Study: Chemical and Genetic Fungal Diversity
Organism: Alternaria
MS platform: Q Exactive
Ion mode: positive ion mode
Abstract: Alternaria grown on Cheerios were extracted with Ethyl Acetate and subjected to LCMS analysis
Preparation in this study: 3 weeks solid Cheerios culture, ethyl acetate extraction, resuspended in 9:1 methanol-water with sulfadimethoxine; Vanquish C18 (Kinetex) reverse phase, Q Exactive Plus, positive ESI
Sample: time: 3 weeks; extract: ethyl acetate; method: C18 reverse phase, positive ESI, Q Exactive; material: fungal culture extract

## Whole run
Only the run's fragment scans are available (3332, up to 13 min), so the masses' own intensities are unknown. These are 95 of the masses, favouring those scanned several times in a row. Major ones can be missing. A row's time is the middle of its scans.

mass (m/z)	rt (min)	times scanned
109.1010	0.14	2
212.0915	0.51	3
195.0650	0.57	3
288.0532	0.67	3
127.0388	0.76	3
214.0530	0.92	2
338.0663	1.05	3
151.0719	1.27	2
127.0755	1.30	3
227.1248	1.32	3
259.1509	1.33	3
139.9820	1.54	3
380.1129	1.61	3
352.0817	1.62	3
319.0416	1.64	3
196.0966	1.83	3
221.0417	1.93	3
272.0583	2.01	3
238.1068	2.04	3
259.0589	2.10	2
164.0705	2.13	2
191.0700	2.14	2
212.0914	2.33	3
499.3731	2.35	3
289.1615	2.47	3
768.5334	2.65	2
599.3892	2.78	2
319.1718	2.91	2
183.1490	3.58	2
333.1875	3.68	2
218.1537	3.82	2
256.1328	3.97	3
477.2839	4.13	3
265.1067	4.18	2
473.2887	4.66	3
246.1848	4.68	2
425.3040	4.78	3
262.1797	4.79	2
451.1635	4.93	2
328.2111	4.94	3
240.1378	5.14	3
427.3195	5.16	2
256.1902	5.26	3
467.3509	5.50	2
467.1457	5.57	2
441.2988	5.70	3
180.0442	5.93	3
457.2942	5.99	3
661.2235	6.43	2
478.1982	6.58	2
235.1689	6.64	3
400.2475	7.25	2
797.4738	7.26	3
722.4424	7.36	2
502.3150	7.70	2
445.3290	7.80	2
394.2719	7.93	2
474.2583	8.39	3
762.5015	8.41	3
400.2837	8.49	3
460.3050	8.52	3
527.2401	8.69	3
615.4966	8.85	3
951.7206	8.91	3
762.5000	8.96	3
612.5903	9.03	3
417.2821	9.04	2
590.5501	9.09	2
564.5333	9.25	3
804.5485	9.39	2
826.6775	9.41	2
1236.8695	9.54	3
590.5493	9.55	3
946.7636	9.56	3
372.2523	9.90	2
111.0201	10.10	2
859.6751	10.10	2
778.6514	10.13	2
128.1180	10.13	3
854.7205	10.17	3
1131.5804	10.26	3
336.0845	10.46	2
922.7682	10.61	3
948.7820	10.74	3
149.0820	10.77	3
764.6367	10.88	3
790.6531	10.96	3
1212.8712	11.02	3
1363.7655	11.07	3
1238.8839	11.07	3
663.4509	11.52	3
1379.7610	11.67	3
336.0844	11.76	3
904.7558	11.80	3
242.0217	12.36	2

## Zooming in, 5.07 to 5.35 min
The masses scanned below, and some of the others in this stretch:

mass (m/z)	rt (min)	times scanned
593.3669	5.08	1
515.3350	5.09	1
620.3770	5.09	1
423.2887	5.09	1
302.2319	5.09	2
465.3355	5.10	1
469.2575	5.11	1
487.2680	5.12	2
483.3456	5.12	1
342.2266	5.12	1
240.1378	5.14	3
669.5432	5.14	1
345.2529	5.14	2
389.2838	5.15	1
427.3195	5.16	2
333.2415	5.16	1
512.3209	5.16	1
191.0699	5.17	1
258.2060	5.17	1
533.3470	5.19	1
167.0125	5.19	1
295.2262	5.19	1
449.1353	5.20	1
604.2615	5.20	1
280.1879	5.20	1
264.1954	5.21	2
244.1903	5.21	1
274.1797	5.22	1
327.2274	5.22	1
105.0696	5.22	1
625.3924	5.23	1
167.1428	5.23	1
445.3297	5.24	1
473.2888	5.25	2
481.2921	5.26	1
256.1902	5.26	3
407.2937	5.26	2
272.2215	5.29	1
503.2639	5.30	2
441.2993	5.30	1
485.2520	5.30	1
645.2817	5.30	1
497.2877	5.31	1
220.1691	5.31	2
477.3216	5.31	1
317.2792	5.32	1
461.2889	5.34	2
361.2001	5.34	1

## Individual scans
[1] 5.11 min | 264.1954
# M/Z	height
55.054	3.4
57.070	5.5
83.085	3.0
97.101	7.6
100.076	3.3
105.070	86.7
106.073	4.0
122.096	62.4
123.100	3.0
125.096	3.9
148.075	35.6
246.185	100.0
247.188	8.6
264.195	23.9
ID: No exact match. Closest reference: 3-hydroxynonanoyl phenethylamine, CCCCCCC(O)CC(=O)NCCc1ccccc1 ([M+H]+ 278.2115), shifted by -14.0157 (-CH2). Formula C16H25NO2, [M+H]+. Likely change: one CH2 fewer (demethylated form or lower homolog).
Peak formulas, by exact mass: 264.195: C16H26NO2+ (precursor) | 246.185: C16H24NO+ loss of H2O | 148.075: C9H10NO+ loss of C7H16O | 125.096: C8H13O+ loss of C8H13NO | 122.096: C8H12N+ loss of C8H14O2 | 105.070: C8H9+ loss of C8H17NO2 | 97.101: C7H13+ loss of C9H13NO2 | 83.085: C6H11+ loss of C10H15NO2 | 57.070: C4H9+ | 55.054: C4H7+

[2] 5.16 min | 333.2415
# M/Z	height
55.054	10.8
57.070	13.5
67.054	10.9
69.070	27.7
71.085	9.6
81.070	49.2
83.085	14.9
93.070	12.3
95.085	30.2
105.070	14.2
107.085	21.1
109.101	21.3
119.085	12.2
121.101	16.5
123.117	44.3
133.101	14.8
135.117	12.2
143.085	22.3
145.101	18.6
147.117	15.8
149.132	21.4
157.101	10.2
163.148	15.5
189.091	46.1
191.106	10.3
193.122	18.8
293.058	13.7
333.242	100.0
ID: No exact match. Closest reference: FA 20:4 ([M+H]+ 305.2475), shifted by +27.9949 (+CO). Likely C21H32O3, observed as [M+H]+. The link is tentative.
Peak formulas, by exact mass: 333.242: C21H33O3+ (precursor) | 193.122: C12H17O2+ loss of C9H16O | 189.091: C12H13O2+ loss of C9H20O | 163.148: C12H19+ loss of C9H14O3 | 157.101: C12H13+ loss of C9H20O3 | 149.132: C11H17+ loss of C10H16O3 | 147.117: C11H15+ loss of C10H18O3 | 145.101: C11H13+ loss of C10H20O3 | 135.117: C10H15+ loss of C11H18O3 | 133.101: C10H13+ | 123.117: C9H15+ | 121.101: C9H13+ | 119.085: C9H11+ | 109.101: C8H13+ | 107.085: C8H11+ | 105.070: C8H9+ | 95.085: C7H11+ | 93.070: C7H9+ | 83.085: C6H11+ | 81.070: C6H9+ | 71.085: C5H11+ | 69.070: C5H9+ | 67.054: C5H7+ | 57.070: C4H9+ | 55.054: C4H7+

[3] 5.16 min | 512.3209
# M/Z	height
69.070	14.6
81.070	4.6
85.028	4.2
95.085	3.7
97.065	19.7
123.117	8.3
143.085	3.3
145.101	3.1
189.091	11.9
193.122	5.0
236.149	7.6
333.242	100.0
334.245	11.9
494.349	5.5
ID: Ion C27H46NO8+, likely [M+NH4]+ of C27H42O8; structure open.
Peak formulas, by exact mass: 333.242: C21H33O3+ loss of C6H13NO5 | 236.149: C10H22NO5+ | 193.122: C12H17O2+ | 189.091: C12H13O2+ | 123.117: C9H15+ | 97.065: C6H9O+ | 85.028: C4H5O2+ | 81.070: C6H9+ | 69.070: C5H9+

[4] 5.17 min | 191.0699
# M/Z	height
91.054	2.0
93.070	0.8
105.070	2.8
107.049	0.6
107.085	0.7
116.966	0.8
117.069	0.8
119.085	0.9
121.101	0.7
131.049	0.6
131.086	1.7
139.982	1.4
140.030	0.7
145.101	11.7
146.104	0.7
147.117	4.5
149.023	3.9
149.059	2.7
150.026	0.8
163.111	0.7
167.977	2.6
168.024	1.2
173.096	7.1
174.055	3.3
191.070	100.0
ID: Tentative composition C11H11O3+. This scan alone may not settle the call.

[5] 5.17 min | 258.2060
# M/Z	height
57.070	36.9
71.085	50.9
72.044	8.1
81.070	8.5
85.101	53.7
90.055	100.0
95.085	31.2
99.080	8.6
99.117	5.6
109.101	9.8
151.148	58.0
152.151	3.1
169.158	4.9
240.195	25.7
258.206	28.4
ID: Ion C14H28NO3+, likely [M+H]+ of C14H27NO3; structure open.
Peak formulas, by exact mass: 258.206: C14H28NO3+ (precursor) | 240.195: C14H26NO2+ loss of H2O | 169.158: C11H21O+ loss of C3H7NO2 | 151.148: C11H19+ loss of C3H9NO3 | 109.101: C8H13+ loss of C6H15NO3 | 99.117: C7H15+ loss of C7H13NO3 | 99.080: C6H11O+ loss of C8H17NO2 | 95.085: C7H11+ loss of C7H17NO3 | 90.055: C3H8NO2+ loss of C11H20O | 85.101: C6H13+ loss of C8H15NO3 | 81.070: C6H9+ loss of C8H19NO3 | 72.044: C3H6NO+ loss of C11H22O2 | 71.085: C5H11+ loss of C9H17NO3 | 57.070: C4H9+

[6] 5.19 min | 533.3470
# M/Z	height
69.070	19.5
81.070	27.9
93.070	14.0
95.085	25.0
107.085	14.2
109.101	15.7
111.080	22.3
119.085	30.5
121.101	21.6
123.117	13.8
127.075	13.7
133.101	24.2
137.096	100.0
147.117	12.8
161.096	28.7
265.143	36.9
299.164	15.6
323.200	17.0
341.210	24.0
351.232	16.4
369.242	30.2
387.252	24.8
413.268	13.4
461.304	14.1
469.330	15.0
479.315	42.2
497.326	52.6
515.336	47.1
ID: The ion is C31H49O7+.
Peak formulas, by exact mass: 515.336: C31H47O6+ loss of H2O | 497.326: C31H45O5+ loss of 2 H2O | 479.315: C31H43O4+ loss of 3 H2O | 469.330: C30H45O4+ loss of CH2O2 + H2O | 461.304: C31H41O3+ | 413.268: C26H37O4+ loss of C5H12O3 | 387.252: C24H35O4+ loss of C7H14O3 | 369.242: C24H33O3+ loss of C7H16O4 | 341.210: C22H29O3+ loss of C9H20O4 | 299.164: C19H23O3+ | 265.143: C15H21O4+ | 161.096: C11H13O+ | 147.117: C11H15+ | 137.096: C9H13O+ | 133.101: C10H13+ | 127.075: C7H11O2+ | 123.117: C9H15+ | 121.101: C9H13+ | 119.085: C9H11+ | 111.080: C7H11O+ | 109.101: C8H13+ | 107.085: C8H11+ | 95.085: C7H11+ | 93.070: C7H9+ | 81.070: C6H9+ | 69.070: C5H9+

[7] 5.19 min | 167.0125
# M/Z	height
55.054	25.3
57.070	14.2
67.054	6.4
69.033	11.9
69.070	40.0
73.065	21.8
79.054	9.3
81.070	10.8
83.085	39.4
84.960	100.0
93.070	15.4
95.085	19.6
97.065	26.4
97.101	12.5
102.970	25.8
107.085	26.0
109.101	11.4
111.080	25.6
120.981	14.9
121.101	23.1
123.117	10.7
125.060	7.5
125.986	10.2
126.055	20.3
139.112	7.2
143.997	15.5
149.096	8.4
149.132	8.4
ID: Likely calcium adduct ion: CaC5H7N2O2+. This scan alone may not settle the call.

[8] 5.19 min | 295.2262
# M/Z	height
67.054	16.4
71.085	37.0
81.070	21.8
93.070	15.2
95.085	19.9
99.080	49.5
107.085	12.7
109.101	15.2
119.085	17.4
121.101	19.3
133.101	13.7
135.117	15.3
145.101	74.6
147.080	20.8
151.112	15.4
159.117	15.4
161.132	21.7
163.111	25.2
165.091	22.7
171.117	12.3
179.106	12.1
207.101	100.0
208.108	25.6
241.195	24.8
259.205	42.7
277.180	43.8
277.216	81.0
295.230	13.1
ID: The ion is C18H31O3+.
Peak formulas, by exact mass: 277.216: C18H29O2+ loss of H2O | 259.205: C18H27O+ loss of 2 H2O | 241.195: C18H25+ loss of 3 H2O | 179.106: C11H15O2+ loss of C7H16O | 165.091: C10H13O2+ loss of C8H18O | 163.111: C11H15O+ loss of C7H16O2 | 161.132: C12H17+ loss of C6H14O3 | 159.117: C12H15+ | 151.112: C10H15O+ loss of C8H16O2 | 147.080: C10H11O+ | 145.101: C11H13+ | 135.117: C10H15+ loss of C8H16O3 | 133.101: C10H13+ loss of C8H18O3 | 121.101: C9H13+ loss of C9H18O3 | 119.085: C9H11+ loss of C9H20O3 | 109.101: C8H13+ loss of C10H18O3 | 107.085: C8H11+ loss of C10H20O3 | 99.080: C6H11O+ loss of C12H20O2 | 95.085: C7H11+ | 93.070: C7H9+ | 81.070: C6H9+ | 71.085: C5H11+ | 67.054: C5H7+

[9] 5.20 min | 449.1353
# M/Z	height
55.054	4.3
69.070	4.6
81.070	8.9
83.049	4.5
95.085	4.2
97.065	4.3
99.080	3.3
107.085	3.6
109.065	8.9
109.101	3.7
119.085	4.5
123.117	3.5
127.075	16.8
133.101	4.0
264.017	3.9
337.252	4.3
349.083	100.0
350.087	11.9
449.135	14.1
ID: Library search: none. Tentative formulas, best first: C23H26ClO7+, score 0.16. Small ions: 127.075 C7H11O2+, 109.065 C7H9O+, 81.070 C6H9+.

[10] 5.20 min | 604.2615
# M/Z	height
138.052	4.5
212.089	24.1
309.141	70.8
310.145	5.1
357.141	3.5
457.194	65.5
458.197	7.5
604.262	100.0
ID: Ion C31H39N3NaO8+, likely [M+Na]+ of C31H39N3O8; structure open.
Peak formulas, by exact mass: 604.262: C31H39N3NaO8+ (precursor) | 457.194: C22H30N2NaO7+ loss of C9H9NO | 357.141: C17H22N2NaO5+ | 309.141: C13H22N2NaO5+ | 212.089: C8H15NNaO4+ | 138.052: C5H9NNaO2+

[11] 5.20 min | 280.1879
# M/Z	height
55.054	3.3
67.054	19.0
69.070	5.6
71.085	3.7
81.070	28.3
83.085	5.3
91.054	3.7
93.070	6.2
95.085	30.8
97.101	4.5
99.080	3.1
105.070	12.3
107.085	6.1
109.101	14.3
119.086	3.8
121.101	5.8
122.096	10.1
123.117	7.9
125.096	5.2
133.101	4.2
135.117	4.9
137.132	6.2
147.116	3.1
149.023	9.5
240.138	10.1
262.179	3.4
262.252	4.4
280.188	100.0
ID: Elutes with scan 5, and together they fit one molecule, C14H27NO3, as [M+H]+ there and [M+Na]+ here. From this scan alone: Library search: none. Tentative formulas, best first: C14H27NNaO3+, score 0.09. Small ions: 137.132 C10H17+, 125.096 C8H13O+, 123.117 C9H15+, 109.101 C8H13+, 99.080 C6H11O+, 97.101 C7H13+, 95.085 C7H11+, 83.085 C6H11+, 81.070 C6H9+, 71.085 C5H11+, 69.070 C5H9+, 67.054 C5H7+, 55.054 C4H7+.

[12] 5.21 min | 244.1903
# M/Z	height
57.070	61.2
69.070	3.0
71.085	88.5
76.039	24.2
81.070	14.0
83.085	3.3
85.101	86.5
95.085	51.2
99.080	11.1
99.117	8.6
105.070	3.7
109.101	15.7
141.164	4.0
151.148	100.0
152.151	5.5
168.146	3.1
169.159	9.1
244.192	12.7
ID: The ion is C13H26NO3+.
Peak formulas, by exact mass: 244.192: C13H26NO3+ (precursor) | 169.159: C11H21O+ loss of C2H5NO2 | 151.148: C11H19+ loss of C2H7NO3 | 109.101: C8H13+ loss of C5H13NO3 | 99.117: C7H15+ loss of C6H11NO3 | 99.080: C6H11O+ loss of C7H15NO2 | 95.085: C7H11+ loss of C6H15NO3 | 85.101: C6H13+ loss of C7H13NO3 | 81.070: C6H9+ loss of C7H17NO3 | 76.039: C2H6NO2+ loss of C11H20O | 71.085: C5H11+ loss of C8H15NO3 | 57.070: C4H9+ loss of C9H17NO3

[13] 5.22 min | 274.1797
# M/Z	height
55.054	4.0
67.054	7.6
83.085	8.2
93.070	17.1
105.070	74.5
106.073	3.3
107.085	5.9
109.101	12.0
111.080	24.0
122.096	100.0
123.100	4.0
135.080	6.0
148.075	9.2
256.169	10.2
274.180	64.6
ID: Ion C17H24NO2+, likely [M+H]+ of C17H23NO2; structure open.
Peak formulas, by exact mass: 274.180: C17H24NO2+ (precursor) | 256.169: C17H22NO+ loss of H2O | 148.075: C9H10NO+ loss of C8H14O | 135.080: C9H11O+ loss of C8H13NO | 122.096: C8H12N+ loss of C9H12O2 | 111.080: C7H11O+ loss of C10H13NO | 109.101: C8H13+ loss of C9H11NO2 | 107.085: C8H11+ loss of C9H13NO2 | 105.070: C8H9+ loss of C9H15NO2 | 93.070: C7H9+ loss of C10H15NO2 | 83.085: C6H11+ loss of C11H13NO2 | 67.054: C5H7+

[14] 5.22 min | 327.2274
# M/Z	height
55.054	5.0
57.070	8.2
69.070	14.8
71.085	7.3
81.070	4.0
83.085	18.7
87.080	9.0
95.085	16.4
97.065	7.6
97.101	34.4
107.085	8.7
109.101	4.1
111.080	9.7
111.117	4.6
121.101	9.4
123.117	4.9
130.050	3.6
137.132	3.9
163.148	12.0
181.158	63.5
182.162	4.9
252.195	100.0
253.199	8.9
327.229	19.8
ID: The ion is C17H31N2O4+.
Peak formulas, by exact mass: 327.229: C17H31N2O4+ (precursor) | 252.195: C15H26NO2+ loss of C2H5NO2 | 181.158: C12H21O+ loss of C5H10N2O3 | 163.148: C12H19+ loss of C5H12N2O4 | 123.117: C9H15+ | 121.101: C9H13+ | 111.117: C8H15+ | 111.080: C7H11O+ | 109.101: C8H13+ | 107.085: C8H11+ | 97.101: C7H13+ | 97.065: C6H9O+ | 95.085: C7H11+ | 87.080: C5H11O+ | 83.085: C6H11+ | 71.085: C5H11+ | 69.070: C5H9+ | 57.070: C4H9+ | 55.054: C4H7+

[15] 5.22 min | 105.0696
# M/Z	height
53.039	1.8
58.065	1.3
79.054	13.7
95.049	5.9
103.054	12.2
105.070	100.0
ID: The ion is C8H9+.

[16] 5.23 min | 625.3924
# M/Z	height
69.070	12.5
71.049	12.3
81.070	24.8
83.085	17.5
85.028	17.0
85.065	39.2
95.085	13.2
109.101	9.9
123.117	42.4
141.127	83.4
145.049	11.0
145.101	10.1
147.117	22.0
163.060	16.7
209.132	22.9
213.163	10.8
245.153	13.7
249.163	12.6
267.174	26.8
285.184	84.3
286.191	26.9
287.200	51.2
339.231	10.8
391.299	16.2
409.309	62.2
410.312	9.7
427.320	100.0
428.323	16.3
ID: Ion C34H57O10+, likely [M+H]+ of C34H56O10; structure open.
Peak formulas, by exact mass: 427.320: C28H43O3+ loss of C6H14O7 | 339.231: C23H31O2+ | 287.200: C19H27O2+ | 285.184: C19H25O2+ | 267.174: C19H23O+ | 249.163: C19H21+ | 245.153: C16H21O2+ | 213.163: C16H21+ | 209.132: C16H17+ | 163.060: C6H11O5+ | 147.117: C11H15+ | 145.101: C11H13+ | 145.049: C6H9O4+ | 141.127: C9H17O+ | 123.117: C9H15+ | 109.101: C8H13+ | 95.085: C7H11+ | 85.065: C5H9O+ | 85.028: C4H5O2+ | 83.085: C6H11+ | 81.070: C6H9+ | 71.049: C4H7O+ | 69.070: C5H9+

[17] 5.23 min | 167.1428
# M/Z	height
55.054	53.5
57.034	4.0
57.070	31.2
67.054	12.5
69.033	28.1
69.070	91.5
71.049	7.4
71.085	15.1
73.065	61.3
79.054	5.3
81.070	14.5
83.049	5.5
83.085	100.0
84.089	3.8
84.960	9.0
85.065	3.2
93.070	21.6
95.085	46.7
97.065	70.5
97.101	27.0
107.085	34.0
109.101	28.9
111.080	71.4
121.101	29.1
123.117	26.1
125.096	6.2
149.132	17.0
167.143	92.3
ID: The ion is C11H19O+.
Peak formulas, by exact mass: 167.143: C11H19O+ (precursor) | 149.132: C11H17+ loss of H2O | 125.096: C8H13O+ loss of C3H6 | 123.117: C9H15+ loss of C2H4O | 121.101: C9H13+ loss of C2H6O | 111.080: C7H11O+ loss of C4H8 | 109.101: C8H13+ loss of C3H6O | 107.085: C8H11+ loss of C3H8O | 97.101: C7H13+ loss of C4H6O | 97.065: C6H9O+ loss of C5H10 | 95.085: C7H11+ loss of C4H8O | 93.070: C7H9+ loss of C4H10O | 83.085: C6H11+ loss of C5H8O | 83.049: C5H7O+ loss of C6H12 | 81.070: C6H9+ loss of C5H10O | 79.054: C6H7+ loss of C5H12O | 73.065: C4H9O+ loss of C7H10 | 71.085: C5H11+ loss of C6H8O | 71.049: C4H7O+ loss of C7H12 | 69.070: C5H9+ loss of C6H10O | 69.033: C4H5O+ loss of C7H14 | 67.054: C5H7+ loss of C6H12O | 57.070: C4H9+ loss of C7H10O | 57.034: C3H5O+ loss of C8H14 | 55.054: C4H7+ loss of C7H12O

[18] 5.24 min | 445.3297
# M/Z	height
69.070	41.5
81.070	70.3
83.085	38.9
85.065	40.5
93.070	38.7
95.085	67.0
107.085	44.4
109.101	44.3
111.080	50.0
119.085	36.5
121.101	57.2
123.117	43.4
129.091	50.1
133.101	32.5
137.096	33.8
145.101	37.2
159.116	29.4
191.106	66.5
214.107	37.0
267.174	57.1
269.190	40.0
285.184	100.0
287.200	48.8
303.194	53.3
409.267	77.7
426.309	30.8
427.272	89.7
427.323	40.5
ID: The ion is C28H45O4+. Class: Steroids and steroid derivatives.
Peak formulas, by exact mass: 303.194: C19H27O3+ loss of C9H18O | 287.200: C19H27O2+ loss of C9H18O2 | 285.184: C19H25O2+ loss of C9H20O2 | 269.190: C19H25O+ loss of C9H20O3 | 191.106: C12H15O2+ | 159.116: C12H15+ | 145.101: C11H13+ | 137.096: C9H13O+ | 133.101: C10H13+ | 129.091: C7H13O2+ | 123.117: C9H15+ | 121.101: C9H13+ | 119.085: C9H11+ | 111.080: C7H11O+ | 109.101: C8H13+ | 107.085: C8H11+ | 95.085: C7H11+ | 93.070: C7H9+ | 85.065: C5H9O+ | 83.085: C6H11+ | 81.070: C6H9+ | 69.070: C5H9+

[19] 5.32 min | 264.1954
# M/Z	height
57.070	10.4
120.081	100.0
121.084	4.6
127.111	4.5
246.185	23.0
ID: The ion is C16H26NO2+.
Peak formulas, by exact mass: 246.185: C16H24NO+ loss of H2O | 127.111: C8H15O+ loss of C8H11NO | 120.081: C8H10N+ loss of C8H16O2 | 57.070: C4H9+

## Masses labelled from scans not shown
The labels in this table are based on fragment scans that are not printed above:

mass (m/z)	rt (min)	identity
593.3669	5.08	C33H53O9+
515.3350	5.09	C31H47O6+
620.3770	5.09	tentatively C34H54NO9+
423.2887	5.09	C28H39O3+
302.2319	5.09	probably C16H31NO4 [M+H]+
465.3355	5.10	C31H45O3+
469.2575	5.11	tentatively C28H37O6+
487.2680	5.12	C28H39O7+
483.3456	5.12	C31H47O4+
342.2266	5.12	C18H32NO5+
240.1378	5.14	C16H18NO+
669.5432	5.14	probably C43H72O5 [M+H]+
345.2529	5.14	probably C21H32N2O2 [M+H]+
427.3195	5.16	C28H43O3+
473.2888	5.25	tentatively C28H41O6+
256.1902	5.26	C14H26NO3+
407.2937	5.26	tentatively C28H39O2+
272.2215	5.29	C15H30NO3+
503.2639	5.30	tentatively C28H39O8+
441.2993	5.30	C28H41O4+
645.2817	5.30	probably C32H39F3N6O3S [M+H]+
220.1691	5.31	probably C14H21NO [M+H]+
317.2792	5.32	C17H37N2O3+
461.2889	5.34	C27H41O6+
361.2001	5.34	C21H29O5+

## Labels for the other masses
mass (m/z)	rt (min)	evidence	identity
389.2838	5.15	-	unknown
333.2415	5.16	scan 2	probably C21H32O3 [M+H]+
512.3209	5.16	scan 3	probably C27H42O8 [M+NH4]+
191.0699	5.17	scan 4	tentatively C11H11O3+
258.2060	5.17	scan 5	probably C14H27NO3 [M+H]+
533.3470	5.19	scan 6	C31H49O7+
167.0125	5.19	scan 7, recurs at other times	probably a calcium adduct ion (perhaps background, or a peak's tail)
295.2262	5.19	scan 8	C18H31O3+
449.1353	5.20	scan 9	unknown
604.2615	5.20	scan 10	probably C31H39N3O8 [M+Na]+
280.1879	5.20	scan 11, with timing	probably [M+Na]+ of the molecule that gives 258.2060 (C14H27NO3)
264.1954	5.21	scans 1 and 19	probably C16H25NO2 [M+H]+
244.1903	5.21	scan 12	C13H26NO3+
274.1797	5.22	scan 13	probably C17H23NO2 [M+H]+
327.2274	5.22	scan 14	C17H31N2O4+
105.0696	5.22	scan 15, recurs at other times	probably C8H9+ (perhaps background, or a peak's tail)
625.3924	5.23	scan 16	probably C34H56O10 [M+H]+
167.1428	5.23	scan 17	C11H19O+
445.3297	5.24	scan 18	C28H45O4+
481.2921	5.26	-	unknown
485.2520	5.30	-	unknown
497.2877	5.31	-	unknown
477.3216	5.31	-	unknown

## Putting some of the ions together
- At 5.17 min, 2 masses probably come from one molecule, C14H27NO3: 258.2060 [M+H]+ and 280.1879 [M+Na]+.